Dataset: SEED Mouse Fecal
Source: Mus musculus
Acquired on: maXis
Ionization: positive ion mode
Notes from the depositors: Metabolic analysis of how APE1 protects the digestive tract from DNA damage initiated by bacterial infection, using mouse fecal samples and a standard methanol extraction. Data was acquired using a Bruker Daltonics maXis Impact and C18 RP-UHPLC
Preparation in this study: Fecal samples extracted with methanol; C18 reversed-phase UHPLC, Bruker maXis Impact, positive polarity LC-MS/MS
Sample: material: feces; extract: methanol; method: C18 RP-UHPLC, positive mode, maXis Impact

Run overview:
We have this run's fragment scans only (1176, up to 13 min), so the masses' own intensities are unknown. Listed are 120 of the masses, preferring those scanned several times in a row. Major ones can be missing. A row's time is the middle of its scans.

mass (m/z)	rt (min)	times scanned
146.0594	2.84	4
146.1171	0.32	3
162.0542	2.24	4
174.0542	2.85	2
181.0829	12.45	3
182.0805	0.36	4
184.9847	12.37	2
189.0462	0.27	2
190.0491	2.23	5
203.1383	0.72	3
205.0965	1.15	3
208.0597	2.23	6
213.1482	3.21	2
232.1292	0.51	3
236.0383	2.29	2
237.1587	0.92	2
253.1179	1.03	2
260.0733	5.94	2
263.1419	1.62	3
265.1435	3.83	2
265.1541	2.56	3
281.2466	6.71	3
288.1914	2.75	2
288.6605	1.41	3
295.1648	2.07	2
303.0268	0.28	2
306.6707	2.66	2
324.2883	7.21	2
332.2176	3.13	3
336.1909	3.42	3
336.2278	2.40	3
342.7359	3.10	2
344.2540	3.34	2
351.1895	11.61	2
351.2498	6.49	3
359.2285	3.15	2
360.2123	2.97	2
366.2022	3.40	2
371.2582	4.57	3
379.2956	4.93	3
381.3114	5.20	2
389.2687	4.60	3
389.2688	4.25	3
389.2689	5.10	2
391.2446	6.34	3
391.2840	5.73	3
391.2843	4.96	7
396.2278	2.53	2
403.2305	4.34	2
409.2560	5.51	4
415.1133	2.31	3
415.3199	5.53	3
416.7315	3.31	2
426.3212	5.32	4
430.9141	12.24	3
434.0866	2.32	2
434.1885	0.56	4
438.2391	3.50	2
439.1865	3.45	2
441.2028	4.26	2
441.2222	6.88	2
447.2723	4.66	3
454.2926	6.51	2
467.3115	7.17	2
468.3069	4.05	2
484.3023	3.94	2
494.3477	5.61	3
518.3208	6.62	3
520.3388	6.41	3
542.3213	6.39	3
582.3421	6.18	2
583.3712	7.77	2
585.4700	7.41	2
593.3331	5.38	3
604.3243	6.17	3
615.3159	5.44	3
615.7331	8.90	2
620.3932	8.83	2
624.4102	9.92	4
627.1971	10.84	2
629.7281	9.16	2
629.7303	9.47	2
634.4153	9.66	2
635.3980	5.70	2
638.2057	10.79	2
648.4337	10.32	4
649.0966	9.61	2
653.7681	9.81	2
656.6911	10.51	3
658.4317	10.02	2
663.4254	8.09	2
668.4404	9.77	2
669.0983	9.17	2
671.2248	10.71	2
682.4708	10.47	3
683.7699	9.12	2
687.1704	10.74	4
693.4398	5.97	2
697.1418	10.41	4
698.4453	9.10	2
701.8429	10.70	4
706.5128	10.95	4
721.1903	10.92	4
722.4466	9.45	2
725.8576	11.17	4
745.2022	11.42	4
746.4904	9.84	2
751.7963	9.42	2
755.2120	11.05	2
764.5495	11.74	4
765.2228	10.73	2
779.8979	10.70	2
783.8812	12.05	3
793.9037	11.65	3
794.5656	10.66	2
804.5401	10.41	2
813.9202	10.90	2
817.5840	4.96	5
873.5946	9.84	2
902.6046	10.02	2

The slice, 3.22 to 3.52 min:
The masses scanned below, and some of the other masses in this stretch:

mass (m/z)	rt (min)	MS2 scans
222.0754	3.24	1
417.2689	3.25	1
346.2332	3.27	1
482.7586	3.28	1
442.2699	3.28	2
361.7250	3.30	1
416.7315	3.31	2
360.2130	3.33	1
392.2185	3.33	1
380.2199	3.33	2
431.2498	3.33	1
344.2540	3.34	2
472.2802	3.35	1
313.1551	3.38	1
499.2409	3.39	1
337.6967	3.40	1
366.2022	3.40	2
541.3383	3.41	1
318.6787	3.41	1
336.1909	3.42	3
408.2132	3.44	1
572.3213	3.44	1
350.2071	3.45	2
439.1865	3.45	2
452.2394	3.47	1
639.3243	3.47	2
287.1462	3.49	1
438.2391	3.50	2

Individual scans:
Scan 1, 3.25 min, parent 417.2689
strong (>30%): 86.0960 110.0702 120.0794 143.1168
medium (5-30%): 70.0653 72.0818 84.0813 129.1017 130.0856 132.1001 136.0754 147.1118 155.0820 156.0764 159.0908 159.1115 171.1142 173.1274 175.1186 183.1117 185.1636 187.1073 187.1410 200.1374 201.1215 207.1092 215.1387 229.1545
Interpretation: By mass alone: 159.0908 C10H11N2+, 147.1118 C6H15N2O2+, 110.0702 C5H8N3+, 86.0960 C5H12N+, 84.0813 C5H10N+, 70.0653 C4H8N+. Commonly read as 110.0702 (histidine immonium), 86.0960 (leucine or isoleucine immonium), 84.0813 (lysine or pipecolate immonium), though other structures fit.

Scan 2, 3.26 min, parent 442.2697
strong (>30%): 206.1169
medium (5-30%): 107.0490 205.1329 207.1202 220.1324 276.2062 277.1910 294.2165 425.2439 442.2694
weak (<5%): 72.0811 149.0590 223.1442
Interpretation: C25H36N3O4+; most likely C25H35N3O4 as [M+H]+. No structure assigned. Estimated probability 0.87.
Peak formulas, by exact mass:
  72.0811: C4H10N+
  107.0490: C7H7O+
  149.0590: C9H9O2+
  205.1329: C12H17N2O+
  206.1169: C12H16NO2+
  220.1324: C13H18NO2+
  276.2062: C16H26N3O+ (C9H10O3 lost)
  277.1910: C16H25N2O2+ (C9H11NO2 lost)
  294.2165: C16H28N3O2+ (C9H8O2 lost)
  425.2439: C25H33N2O4+ (NH3 lost)
  442.2694: precursor
Structure candidates for C25H35N3O4 [M+H]+, most likely first:
  NCCCCN(CCCNC(=O)CCc1ccc(O)cc1)C(=O)CCc1ccc(O)cc1 (in silico): 11%
  O=C(CCc1ccc(O)cc1)NCCCCNCCCNC(=O)CCc1ccc(O)cc1 (in silico): 5%
  something else: 84%

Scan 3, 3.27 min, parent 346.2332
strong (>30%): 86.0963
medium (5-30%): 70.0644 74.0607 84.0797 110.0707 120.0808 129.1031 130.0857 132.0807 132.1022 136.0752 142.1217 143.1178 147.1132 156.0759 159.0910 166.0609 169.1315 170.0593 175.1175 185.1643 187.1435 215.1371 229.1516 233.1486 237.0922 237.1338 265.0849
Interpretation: C16H32N3O5+; most likely C16H31N3O5 as [M+H]+. No structure assigned. Estimated probability 0.94.
Peak formulas, by exact mass:
  70.0644: C4H8N+
  74.0607: C3H8NO+
  84.0797: C5H10N+
  86.0963: C5H12N+
  110.0707: C5H8N3+
  120.0808: C8H10N+
  130.0857: C6H12NO2+
  132.0807: C9H10N+
  132.1022: C6H14NO2+
  136.0752: C8H10NO+
  142.1217: C8H16NO+
  143.1178: C7H15N2O+
  147.1132: C6H15N2O2+ (C10H17NO3 lost)
  156.0759: C6H10N3O2+ (C10H22O3 lost)
  159.0910: C10H11N2+
  166.0609: C7H8N3O2+
  170.0593: C11H8NO+
  185.1643: C10H21N2O+ (C6H11NO4 lost)
  187.1435: C9H19N2O2+ (C7H13NO3 lost)
  215.1371: C10H19N2O3+ (C6H13NO2 lost)
  233.1486: C10H21N2O4+ (C6H11NO lost)
  237.1338: C13H19NO3+•

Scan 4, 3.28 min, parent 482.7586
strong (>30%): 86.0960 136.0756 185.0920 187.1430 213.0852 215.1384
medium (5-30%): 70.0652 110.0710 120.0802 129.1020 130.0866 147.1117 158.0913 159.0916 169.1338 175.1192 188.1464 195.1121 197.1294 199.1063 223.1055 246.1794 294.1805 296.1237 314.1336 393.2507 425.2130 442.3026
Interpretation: By mass alone: 169.1338 C9H17N2O+, 158.0913 C6H12N3O2+, 147.1117 C6H15N2O2+, 136.0756 C8H10NO+, 130.0866 C6H12NO2+, 120.0802 C8H10N+, 86.0960 C5H12N+, 70.0652 C4H8N+. Commonly read as 136.0756 (tyrosine immonium), 120.0802 (phenylalanine immonium), 86.0960 (leucine or isoleucine immonium), though other structures fit.

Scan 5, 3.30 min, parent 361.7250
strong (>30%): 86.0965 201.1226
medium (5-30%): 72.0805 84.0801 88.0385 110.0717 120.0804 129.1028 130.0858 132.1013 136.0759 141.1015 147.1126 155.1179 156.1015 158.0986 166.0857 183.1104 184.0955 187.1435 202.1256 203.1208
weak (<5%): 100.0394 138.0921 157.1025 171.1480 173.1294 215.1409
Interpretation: By mass alone: 155.1179 C8H15N2O+, 136.0759 C8H10NO+, 120.0804 C8H10N+, 88.0385 C3H6NO2+, 86.0965 C5H12N+, 84.0801 C5H10N+, 72.0805 C4H10N+. Commonly read as 120.0804 (phenylalanine immonium), 86.0965 (leucine or isoleucine immonium), though other structures fit.

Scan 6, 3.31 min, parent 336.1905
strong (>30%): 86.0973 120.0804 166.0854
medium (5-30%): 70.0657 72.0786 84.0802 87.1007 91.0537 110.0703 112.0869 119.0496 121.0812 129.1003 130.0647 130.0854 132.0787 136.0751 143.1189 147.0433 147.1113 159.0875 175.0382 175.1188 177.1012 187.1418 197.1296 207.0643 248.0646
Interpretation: C17H26N3O4+; most likely C17H25N3O4 as [M+H]+. No structure assigned. Estimated probability 0.80.
Peak formulas, by exact mass:
  70.0657: C4H8N+
  84.0802: C5H10N+
  91.0537: C7H7+
  110.0703: C5H8N3+
  112.0869: C5H10N3+
  119.0496: C8H7O+
  120.0804: C8H10N+
  130.0647: C9H8N+
  130.0854: C6H12NO2+
  136.0751: C8H10NO+
  147.0433: C9H7O2+ (C8H19N3O2 lost)
  147.1113: C6H15N2O2+ (C11H11NO2 lost)
  166.0854: C9H12NO2+ (C8H14N2O2 lost)
  175.0382: C10H7O3+ (C7H19N3O lost)
  177.1012: C10H13N2O+ (C7H13NO3 lost)
  207.0643: C11H11O4+ (C6H15N3 lost)
Structure candidates for C17H25N3O4 [M+H]+, most likely first:
  Leu-Gly-Phe, CC(C)CC(N)C(=O)NCC(=O)NC(Cc1ccccc1)C(=O)O: 23%
  Gly-Leu-Phe, CC(C)CC(NC(=O)CN)C(=O)NC(Cc1ccccc1)C(=O)O: 21%
  Ile-Gly-Phe, CCC(C)C(N)C(=O)NCC(=O)NC(Cc1ccccc1)C(=O)O: 3%
  Phe-Gly-Leu, CC(C)CC(NC(=O)CNC(=O)C(N)Cc1ccccc1)C(=O)O: 3%
  something else: 50%

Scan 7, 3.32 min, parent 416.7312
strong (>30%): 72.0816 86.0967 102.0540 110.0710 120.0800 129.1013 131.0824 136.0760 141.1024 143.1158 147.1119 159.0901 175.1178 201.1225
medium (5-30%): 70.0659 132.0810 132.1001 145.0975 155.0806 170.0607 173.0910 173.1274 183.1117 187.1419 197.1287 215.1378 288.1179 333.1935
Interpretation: By mass alone: 173.0910 C7H13N2O3+, 147.1119 C6H15N2O2+, 141.1024 C7H13N2O+, 136.0760 C8H10NO+, 132.0810 C9H10N+, 120.0800 C8H10N+, 102.0540 C4H8NO2+, 86.0967 C5H12N+, 72.0816 C4H10N+, 70.0659 C4H8N+. Commonly read as 136.0760 (tyrosine immonium), 120.0800 (phenylalanine immonium), 86.0967 (leucine or isoleucine immonium), though other structures fit.

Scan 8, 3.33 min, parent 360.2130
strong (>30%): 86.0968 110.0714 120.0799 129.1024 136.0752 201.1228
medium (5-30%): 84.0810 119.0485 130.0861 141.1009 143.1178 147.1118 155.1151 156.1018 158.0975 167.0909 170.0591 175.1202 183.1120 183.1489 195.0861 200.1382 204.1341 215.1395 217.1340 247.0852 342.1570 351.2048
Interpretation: C16H30N3O6+; most likely C16H29N3O6 as [M+H]+. No structure assigned. Estimated probability 0.86. Likely class: Polypeptides. A better scan would help confirm this.
Peak formulas, by exact mass:
  84.0810: C5H10N+
  86.0968: C5H12N+
  110.0714: C5H8N3+
  119.0485: C8H7O+
  120.0799: C8H10N+
  129.1024: C6H13N2O+
  130.0861: C6H12NO2+
  136.0752: C8H10NO+
  141.1009: C7H13N2O+
  143.1178: C7H15N2O+
  147.1118: C6H15N2O2+
  156.1018: C8H14NO2+
  167.0909: C6H15O5+ (C10H15N3O lost)
  170.0591: C11H8NO+
  183.1120: C9H15N2O2+ (C7H15NO4 lost)
  183.1489: C10H19N2O+ (C6H11NO5 lost)
  195.0861: C7H15O6+ (C9H15N3 lost)
  200.1382: C9H18N3O2+ (C7H12O4 lost)
  201.1228: C9H17N2O3+ (C7H13NO3 lost)
  204.1341: C8H18N3O3+ (C8H12O3 lost)
  215.1395: C10H19N2O3+ (C6H11NO3 lost)
  217.1340: C13H17N2O+
Structure candidates for C16H29N3O6 [M+H]+, most likely first:
  Asp-Ile-Ile, CCC(C)C(NC(=O)C(NC(=O)C(N)CC(=O)O)C(C)CC)C(=O)O: 9%
  Asp-Leu-Ile, CCC(C)C(NC(=O)C(CC(C)C)NC(=O)C(N)CC(=O)O)C(=O)O: 6%
  Asp-Leu-Leu, CC(C)CC(NC(=O)C(CC(C)C)NC(=O)C(N)CC(=O)O)C(=O)O: 6%
  Asp-Ile-Leu, CCC(C)C(NC(=O)C(N)CC(=O)O)C(=O)NC(CC(C)C)C(=O)O: 6%
  something else: 73%

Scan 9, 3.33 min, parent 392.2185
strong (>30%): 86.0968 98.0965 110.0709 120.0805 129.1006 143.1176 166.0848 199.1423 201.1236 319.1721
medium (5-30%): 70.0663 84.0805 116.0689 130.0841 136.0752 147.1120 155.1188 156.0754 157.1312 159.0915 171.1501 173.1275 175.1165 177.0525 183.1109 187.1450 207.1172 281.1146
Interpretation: By mass alone: 156.0754 C6H10N3O2+, 147.1120 C6H15N2O2+, 120.0805 C8H10N+, 98.0965 C6H12N+, 86.0968 C5H12N+, 84.0805 C5H10N+. Commonly read as 120.0805 (phenylalanine immonium), 86.0968 (leucine or isoleucine immonium), 84.0805 (lysine or pipecolate immonium), though other structures fit.

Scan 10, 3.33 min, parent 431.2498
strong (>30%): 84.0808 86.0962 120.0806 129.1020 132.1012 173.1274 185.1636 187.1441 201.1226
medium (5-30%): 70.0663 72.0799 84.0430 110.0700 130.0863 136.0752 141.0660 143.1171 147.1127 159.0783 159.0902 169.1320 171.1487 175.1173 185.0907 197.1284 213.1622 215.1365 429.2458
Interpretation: C19H35N4O7+; most likely C19H34N4O7 as [M+H]+. No structure assigned. Estimated probability 0.88.
Peak formulas, by exact mass:
  72.0799: C4H10N+
  84.0808: C5H10N+
  86.0962: C5H12N+
  110.0700: C5H8N3+
  120.0806: C8H10N+
  129.1020: C6H13N2O+
  130.0863: C6H12NO2+
  132.1012: C6H14NO2+
  136.0752: C8H10NO+
  141.0660: C6H9N2O2+
  143.1171: C7H15N2O+
  147.1127: C6H15N2O2+
  159.0783: C9H9N3+•
  159.0902: C10H11N2+
  169.1320: C9H17N2O+
  171.1487: C9H19N2O+
  173.1274: C8H17N2O2+
  175.1173: C6H15N4O2+
  185.0907: C8H13N2O3+
  185.1636: C10H21N2O+
  187.1441: C9H19N2O2+
  197.1284: C10H17N2O2+
  201.1226: C9H17N2O3+
  213.1622: C16H21+

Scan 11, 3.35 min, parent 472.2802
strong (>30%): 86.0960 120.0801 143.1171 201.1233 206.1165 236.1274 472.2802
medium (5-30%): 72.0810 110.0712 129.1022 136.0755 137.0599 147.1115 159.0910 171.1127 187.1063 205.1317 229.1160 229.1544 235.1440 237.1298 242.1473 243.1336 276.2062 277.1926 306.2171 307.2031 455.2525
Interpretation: C26H38N3O5+; most likely C26H37N3O5 as [M+H]+. No structure assigned. Estimated probability 0.87.
Peak formulas, by exact mass:
  72.0810: C4H10N+
  86.0960: C5H12N+
  110.0712: C5H8N3+
  120.0801: C8H10N+
  129.1022: C6H13N2O+
  136.0755: C8H10NO+
  137.0599: C8H9O2+
  143.1171: C7H15N2O+
  147.1115: C6H15N2O2+
  159.0910: C10H11N2+
  171.1127: C8H15N2O2+
  187.1063: C8H15N2O3+
  201.1233: C9H17N2O3+
  205.1317: C12H17N2O+
  206.1165: C12H16NO2+
  229.1160: C10H17N2O4+
  229.1544: C11H21N2O3+
  235.1440: C13H19N2O2+
  236.1274: C13H18NO3+
  242.1473: C11H20N3O3+
  243.1336: C11H19N2O4+
  276.2062: C16H26N3O+ (C10H12O4 lost)
  277.1926: C21H25+ (C5H13N3O5 lost)
  306.2171: C17H28N3O2+ (C9H10O3 lost)
  455.2525: C26H35N2O5+ (NH3 lost)
  472.2802: precursor

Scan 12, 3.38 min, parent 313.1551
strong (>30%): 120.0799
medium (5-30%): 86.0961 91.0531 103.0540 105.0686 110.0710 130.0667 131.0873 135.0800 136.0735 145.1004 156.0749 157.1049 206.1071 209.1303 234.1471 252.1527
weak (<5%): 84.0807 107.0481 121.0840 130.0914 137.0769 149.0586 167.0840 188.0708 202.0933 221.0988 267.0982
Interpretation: C18H21N2O3+; most likely C18H20N2O3 as [M+H]+. No structure assigned. Estimated probability 0.84.
Peak formulas, by exact mass:
  84.0807: C5H10N+
  86.0961: C5H12N+
  91.0531: C7H7+
  103.0540: C8H7+
  105.0686: C8H9+
  107.0481: C7H7O+
  120.0799: C8H10N+ (C10H11NO3 lost)
  135.0800: C9H11O+ (C9H10N2O2 lost)
  145.1004: C11H13+ (C7H8N2O3 lost)
  149.0586: C9H9O2+ (C9H12N2O lost)
  167.0840: C13H11+ (C5H10N2O3 lost)
  188.0708: C11H10NO2+ (C7H11NO lost)
  209.1303: C16H17+ (C2H4N2O3 lost)
Structure candidates for C18H20N2O3 [M+H]+, most likely first:
  Phe-Phe, NC(Cc1ccccc1)C(=O)NC(Cc1ccccc1)C(=O)O: 11%
  something else: 89%

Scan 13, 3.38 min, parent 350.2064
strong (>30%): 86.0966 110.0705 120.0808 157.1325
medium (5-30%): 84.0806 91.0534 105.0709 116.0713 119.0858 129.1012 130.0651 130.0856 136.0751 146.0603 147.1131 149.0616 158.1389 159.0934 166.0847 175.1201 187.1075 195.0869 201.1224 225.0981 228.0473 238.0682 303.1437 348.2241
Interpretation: [M+H]+ of C18H27N3O4; a weak lead is Ala-Leu-Phe, CC(C)CC(NC(=O)C(C)N)C(=O)NC(Cc1ccccc1)C(=O)O or something close to it. A better scan would help confirm this. Estimated probability 0.52.
Peak formulas, by exact mass:
  84.0806: C5H10N+
  86.0966: C5H12N+
  91.0534: C7H7+
  110.0705: C5H8N3+
  119.0858: C9H11+
  120.0808: C8H10N+
  129.1012: C6H13N2O+
  130.0651: C9H8N+
  130.0856: C6H12NO2+
  136.0751: C8H10NO+
  146.0603: C9H8NO+
  147.1131: C6H15N2O2+
  157.1325: C8H17N2O+ (C10H11NO3 lost)
  166.0847: C9H12NO2+ (C9H16N2O2 lost)
  187.1075: C8H15N2O3+ (C10H13NO lost)
  201.1224: C9H17N2O3+ (C9H11NO lost)
Structure candidates for C18H27N3O4 [M+H]+, most likely first:
  Ala-Leu-Phe, CC(C)CC(NC(=O)C(C)N)C(=O)NC(Cc1ccccc1)C(=O)O: 36%
  Ala-Ile-Phe, CCC(C)C(NC(=O)C(C)N)C(=O)NC(Cc1ccccc1)C(=O)O: 4%
  Ala-Phe-Leu, CC(C)CC(NC(=O)C(Cc1ccccc1)NC(=O)C(C)N)C(=O)O: 3%
  something else: 57%

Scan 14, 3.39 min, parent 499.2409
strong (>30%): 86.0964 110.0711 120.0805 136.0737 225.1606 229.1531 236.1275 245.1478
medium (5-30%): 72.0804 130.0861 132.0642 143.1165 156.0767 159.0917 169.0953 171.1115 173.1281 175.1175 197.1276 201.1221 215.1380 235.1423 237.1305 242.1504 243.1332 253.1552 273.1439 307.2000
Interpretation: By mass alone: 132.0642 C5H10NO3+, 130.0861 C6H12NO2+, 120.0805 C8H10N+, 86.0964 C5H12N+, 72.0804 C4H10N+. Commonly read as 120.0805 (phenylalanine immonium), 86.0964 (leucine or isoleucine immonium), though other structures fit.

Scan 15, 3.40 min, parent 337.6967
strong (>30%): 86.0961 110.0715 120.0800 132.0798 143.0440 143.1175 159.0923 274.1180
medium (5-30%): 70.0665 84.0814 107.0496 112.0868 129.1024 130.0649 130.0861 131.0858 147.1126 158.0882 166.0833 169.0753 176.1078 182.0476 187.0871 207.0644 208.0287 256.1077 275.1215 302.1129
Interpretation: By mass alone: 132.0798 C9H10N+, 131.0858 C10H11+, 130.0861 C6H12NO2+, 130.0649 C9H8N+, 129.1024 C6H13N2O+, 120.0800 C8H10N+, 107.0496 C7H7O+, 86.0961 C5H12N+, 84.0814 C5H10N+. Commonly read as 130.0649 (indole methylene), 120.0800 (phenylalanine immonium), 86.0961 (leucine or isoleucine immonium), though other structures fit.

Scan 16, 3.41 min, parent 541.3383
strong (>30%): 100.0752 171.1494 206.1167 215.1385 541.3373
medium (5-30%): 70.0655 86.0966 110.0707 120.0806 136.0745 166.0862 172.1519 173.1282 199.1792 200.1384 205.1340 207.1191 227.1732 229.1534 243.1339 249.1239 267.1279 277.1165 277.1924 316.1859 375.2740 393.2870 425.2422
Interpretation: By mass alone: 171.1494 C9H19N2O+, 120.0806 C8H10N+, 86.0966 C5H12N+, 70.0655 C4H8N+. Commonly read as 120.0806 (phenylalanine immonium), 86.0966 (leucine or isoleucine immonium), though other structures fit. Candidate ion formulas, none certain: C30H45N4O5+ 0.23.

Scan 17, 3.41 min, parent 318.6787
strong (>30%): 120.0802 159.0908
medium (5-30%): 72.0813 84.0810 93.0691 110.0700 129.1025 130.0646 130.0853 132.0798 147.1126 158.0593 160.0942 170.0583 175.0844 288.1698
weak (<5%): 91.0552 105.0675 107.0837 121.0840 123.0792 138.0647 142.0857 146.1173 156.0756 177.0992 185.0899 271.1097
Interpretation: By mass alone: 93.0691 C7H9+, 84.0810 C5H10N+, 72.0813 C4H10N+.

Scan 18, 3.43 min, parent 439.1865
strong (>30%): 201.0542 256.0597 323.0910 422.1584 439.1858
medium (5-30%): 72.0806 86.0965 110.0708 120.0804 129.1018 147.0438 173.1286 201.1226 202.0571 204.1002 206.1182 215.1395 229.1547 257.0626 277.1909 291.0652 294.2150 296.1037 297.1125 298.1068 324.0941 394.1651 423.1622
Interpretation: C24H27N2O6+; most likely C24H26N2O6 as [M+H]+. No structure assigned. Estimated probability 0.83.
Peak formulas, by exact mass:
  72.0806: C4H10N+
  86.0965: C5H12N+
  120.0804: C8H10N+
  129.1018: C6H13N2O+
  147.0438: C9H7O2+
  173.1286: C8H17N2O2+
  201.0542: C12H9O3+
  201.1226: C9H17N2O3+
  204.1002: C12H14NO2+
  215.1395: C10H19N2O3+
  256.0597: C14H10NO4+ (C10H17NO2 lost)
  291.0652: C18H11O4+ (C6H16N2O2 lost)
  297.1125: C18H17O4+ (C6H10N2O2 lost)
  298.1068: C17H16NO4+ (C7H11NO2 lost)
  323.0910: C19H15O5+ (C5H12N2O lost)
  394.1651: C23H24NO5+ (CH3NO lost)
  422.1584: C24H24NO6+ (NH3 lost)
  439.1858: precursor

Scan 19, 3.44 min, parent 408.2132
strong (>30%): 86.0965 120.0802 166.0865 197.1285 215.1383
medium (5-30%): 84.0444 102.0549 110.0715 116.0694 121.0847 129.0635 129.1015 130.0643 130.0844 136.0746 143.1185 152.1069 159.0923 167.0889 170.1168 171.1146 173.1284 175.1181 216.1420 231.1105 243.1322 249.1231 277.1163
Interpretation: [M+H]+ of C20H29N3O6; a weak lead is Glu-Leu-Phe, CC(C)CC(NC(=O)C(N)CCC(=O)O)C(=O)NC(Cc1ccccc1)C(=O)O or something close to it. Estimated probability 0.58.
Peak formulas, by exact mass:
  84.0444: C4H6NO+
  86.0965: C5H12N+
  102.0549: C4H8NO2+
  110.0715: C5H8N3+
  116.0694: C5H10NO2+
  120.0802: C8H10N+
  129.1015: C6H13N2O+
  130.0643: C9H8N+
  136.0746: C8H10NO+
  152.1069: C9H14NO+
  166.0865: C9H12NO2+
  170.1168: C9H16NO2+
  173.1284: C8H17N2O2+
  197.1285: C10H17N2O2+
  215.1383: C10H19N2O3+ (C10H11NO3 lost)
  231.1105: C13H15N2O2+ (C7H15NO4 lost)
  243.1322: C11H19N2O4+ (C9H11NO2 lost)
  249.1231: C13H17N2O3+ (C7H13NO3 lost)
  277.1163: C14H17N2O4+ (C6H13NO2 lost)

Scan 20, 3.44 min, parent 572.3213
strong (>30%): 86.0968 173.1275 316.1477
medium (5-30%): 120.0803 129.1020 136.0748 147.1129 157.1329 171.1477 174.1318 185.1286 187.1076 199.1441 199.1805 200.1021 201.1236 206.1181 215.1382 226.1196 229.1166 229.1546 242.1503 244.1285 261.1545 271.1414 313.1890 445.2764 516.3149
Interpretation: By mass alone: 120.0803 C8H10N+, 86.0968 C5H12N+. Commonly read as 120.0803 (phenylalanine immonium), 86.0968 (leucine or isoleucine immonium), though other structures fit.

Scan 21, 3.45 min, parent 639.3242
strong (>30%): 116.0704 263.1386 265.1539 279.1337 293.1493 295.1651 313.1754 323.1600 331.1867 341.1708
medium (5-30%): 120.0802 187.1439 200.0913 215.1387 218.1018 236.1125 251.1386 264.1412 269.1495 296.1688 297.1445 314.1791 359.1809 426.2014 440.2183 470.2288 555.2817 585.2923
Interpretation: Ion formula probably C30H47N4O11+. Estimated probability 0.64.
Peak formulas, by exact mass:
  116.0704: C5H10NO2+
  120.0802: C8H10N+
  187.1439: C9H19N2O2+
  200.0913: C9H14NO4+
  215.1387: C10H19N2O3+
  218.1018: C9H16NO5+
  236.1125: C9H18NO6+
  251.1386: C13H19N2O3+
  263.1386: C14H19N2O3+
  265.1539: C14H21N2O3+
  269.1495: C13H21N2O4+
  279.1337: C14H19N2O4+
  293.1493: C15H21N2O4+
  295.1651: C15H23N2O4+
  297.1445: C14H21N2O5+
  313.1754: C15H25N2O5+
  323.1600: C16H23N2O5+
  331.1867: C15H27N2O6+
  341.1708: C16H25N2O6+
  359.1809: C16H27N2O7+
  426.2014: C25H30O6+•
  440.2183: C26H32O6+•
  470.2288: C27H34O7+•
  555.2817: C29H39N4O7+
  585.2923: C30H41N4O8+ (3 H2O lost)
Structure candidates for C30H46N4O11 [M+H]+, most likely first:
  CC(C)CC(NC(=O)C(NCC(=O)C(O)C(O)C(O)CO)C(C)O)C(=O)NC(Cc1ccccc1)C(=O)N1CCCC1C(=O)O (in silico): 14%
  something else: 86%

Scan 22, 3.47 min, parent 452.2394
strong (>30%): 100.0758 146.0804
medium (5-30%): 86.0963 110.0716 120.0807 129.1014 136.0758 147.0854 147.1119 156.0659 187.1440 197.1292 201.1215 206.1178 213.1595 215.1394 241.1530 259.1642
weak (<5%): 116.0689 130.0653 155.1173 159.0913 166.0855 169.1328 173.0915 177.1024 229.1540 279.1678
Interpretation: C22H34N3O7+; most likely C22H33N3O7 as [M+H]+. No structure assigned. A better scan would help confirm this. Estimated probability 0.82.
Peak formulas, by exact mass:
  86.0963: C5H12N+
  100.0758: C5H10NO+
  110.0716: C5H8N3+
  120.0807: C8H10N+
  129.1014: C6H13N2O+
  130.0653: C9H8N+
  136.0758: C8H10NO+
  146.0804: C6H12NO3+
  147.1119: C6H15N2O2+
  156.0659: C7H10NO3+
  166.0855: C9H12NO2+
  169.1328: C9H17N2O+
  187.1440: C9H19N2O2+
  201.1215: C9H17N2O3+
  206.1178: C12H16NO2+
  213.1595: C11H21N2O2+
  215.1394: C10H19N2O3+
  229.1540: C11H21N2O3+
  241.1530: C12H21N2O3+
  259.1642: C12H23N2O4+ (C10H11NO3 lost)
  279.1678: C15H23N2O3+ (C7H11NO4 lost)

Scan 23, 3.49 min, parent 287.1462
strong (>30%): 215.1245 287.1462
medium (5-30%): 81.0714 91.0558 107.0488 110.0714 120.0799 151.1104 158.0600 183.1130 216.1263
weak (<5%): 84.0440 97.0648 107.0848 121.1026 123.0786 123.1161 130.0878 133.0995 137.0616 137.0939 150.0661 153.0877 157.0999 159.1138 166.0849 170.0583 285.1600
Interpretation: Ion formula probably C12H24NaO6+. A better scan would help confirm this. Estimated probability 0.88.
Peak formulas, by exact mass:
  97.0648: C6H9O+
  107.0488: C7H7O+
  107.0848: C8H11+
  123.0786: C6H12NaO+ (C6H12O5 lost)
  123.1161: C9H15+
  133.0995: C10H13+
  137.0939: C7H14NaO+ (C5H10O5 lost)
  151.1104: C10H15O+
  215.1245: C9H20NaO4+ (C3H4O2 lost)
  287.1462: precursor

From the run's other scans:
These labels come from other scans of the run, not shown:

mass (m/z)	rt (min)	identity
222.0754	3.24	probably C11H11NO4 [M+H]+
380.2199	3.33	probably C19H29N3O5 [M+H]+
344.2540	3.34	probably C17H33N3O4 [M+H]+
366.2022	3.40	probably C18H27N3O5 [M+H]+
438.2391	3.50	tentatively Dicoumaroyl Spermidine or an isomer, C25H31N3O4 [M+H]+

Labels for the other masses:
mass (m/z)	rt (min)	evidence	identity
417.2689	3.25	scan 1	unknown
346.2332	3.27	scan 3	probably C16H31N3O5 [M+H]+
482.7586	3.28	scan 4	unknown
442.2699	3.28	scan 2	probably C25H35N3O4 [M+H]+
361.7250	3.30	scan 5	unknown
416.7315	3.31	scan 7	unknown
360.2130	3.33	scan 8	probably C16H29N3O6 [M+H]+
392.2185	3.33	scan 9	unknown
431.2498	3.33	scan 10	probably C19H34N4O7 [M+H]+
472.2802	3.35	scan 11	probably C26H37N3O5 [M+H]+
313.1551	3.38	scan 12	probably C18H20N2O3 [M+H]+
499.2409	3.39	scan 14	unknown
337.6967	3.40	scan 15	unknown
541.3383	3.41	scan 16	unknown
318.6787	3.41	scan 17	unknown
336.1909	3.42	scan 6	probably C17H25N3O4 [M+H]+
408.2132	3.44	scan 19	tentatively Glu-Leu-Phe or an isomer, C20H29N3O6 [M+H]+
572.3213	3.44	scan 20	unknown
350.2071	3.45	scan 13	tentatively Ala-Leu-Phe or an isomer, C18H27N3O4 [M+H]+
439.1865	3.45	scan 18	probably C24H26N2O6 [M+H]+
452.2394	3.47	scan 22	probably C22H33N3O7 [M+H]+
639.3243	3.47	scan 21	tentatively C30H47N4O11+
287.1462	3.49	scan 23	tentatively C12H24NaO6+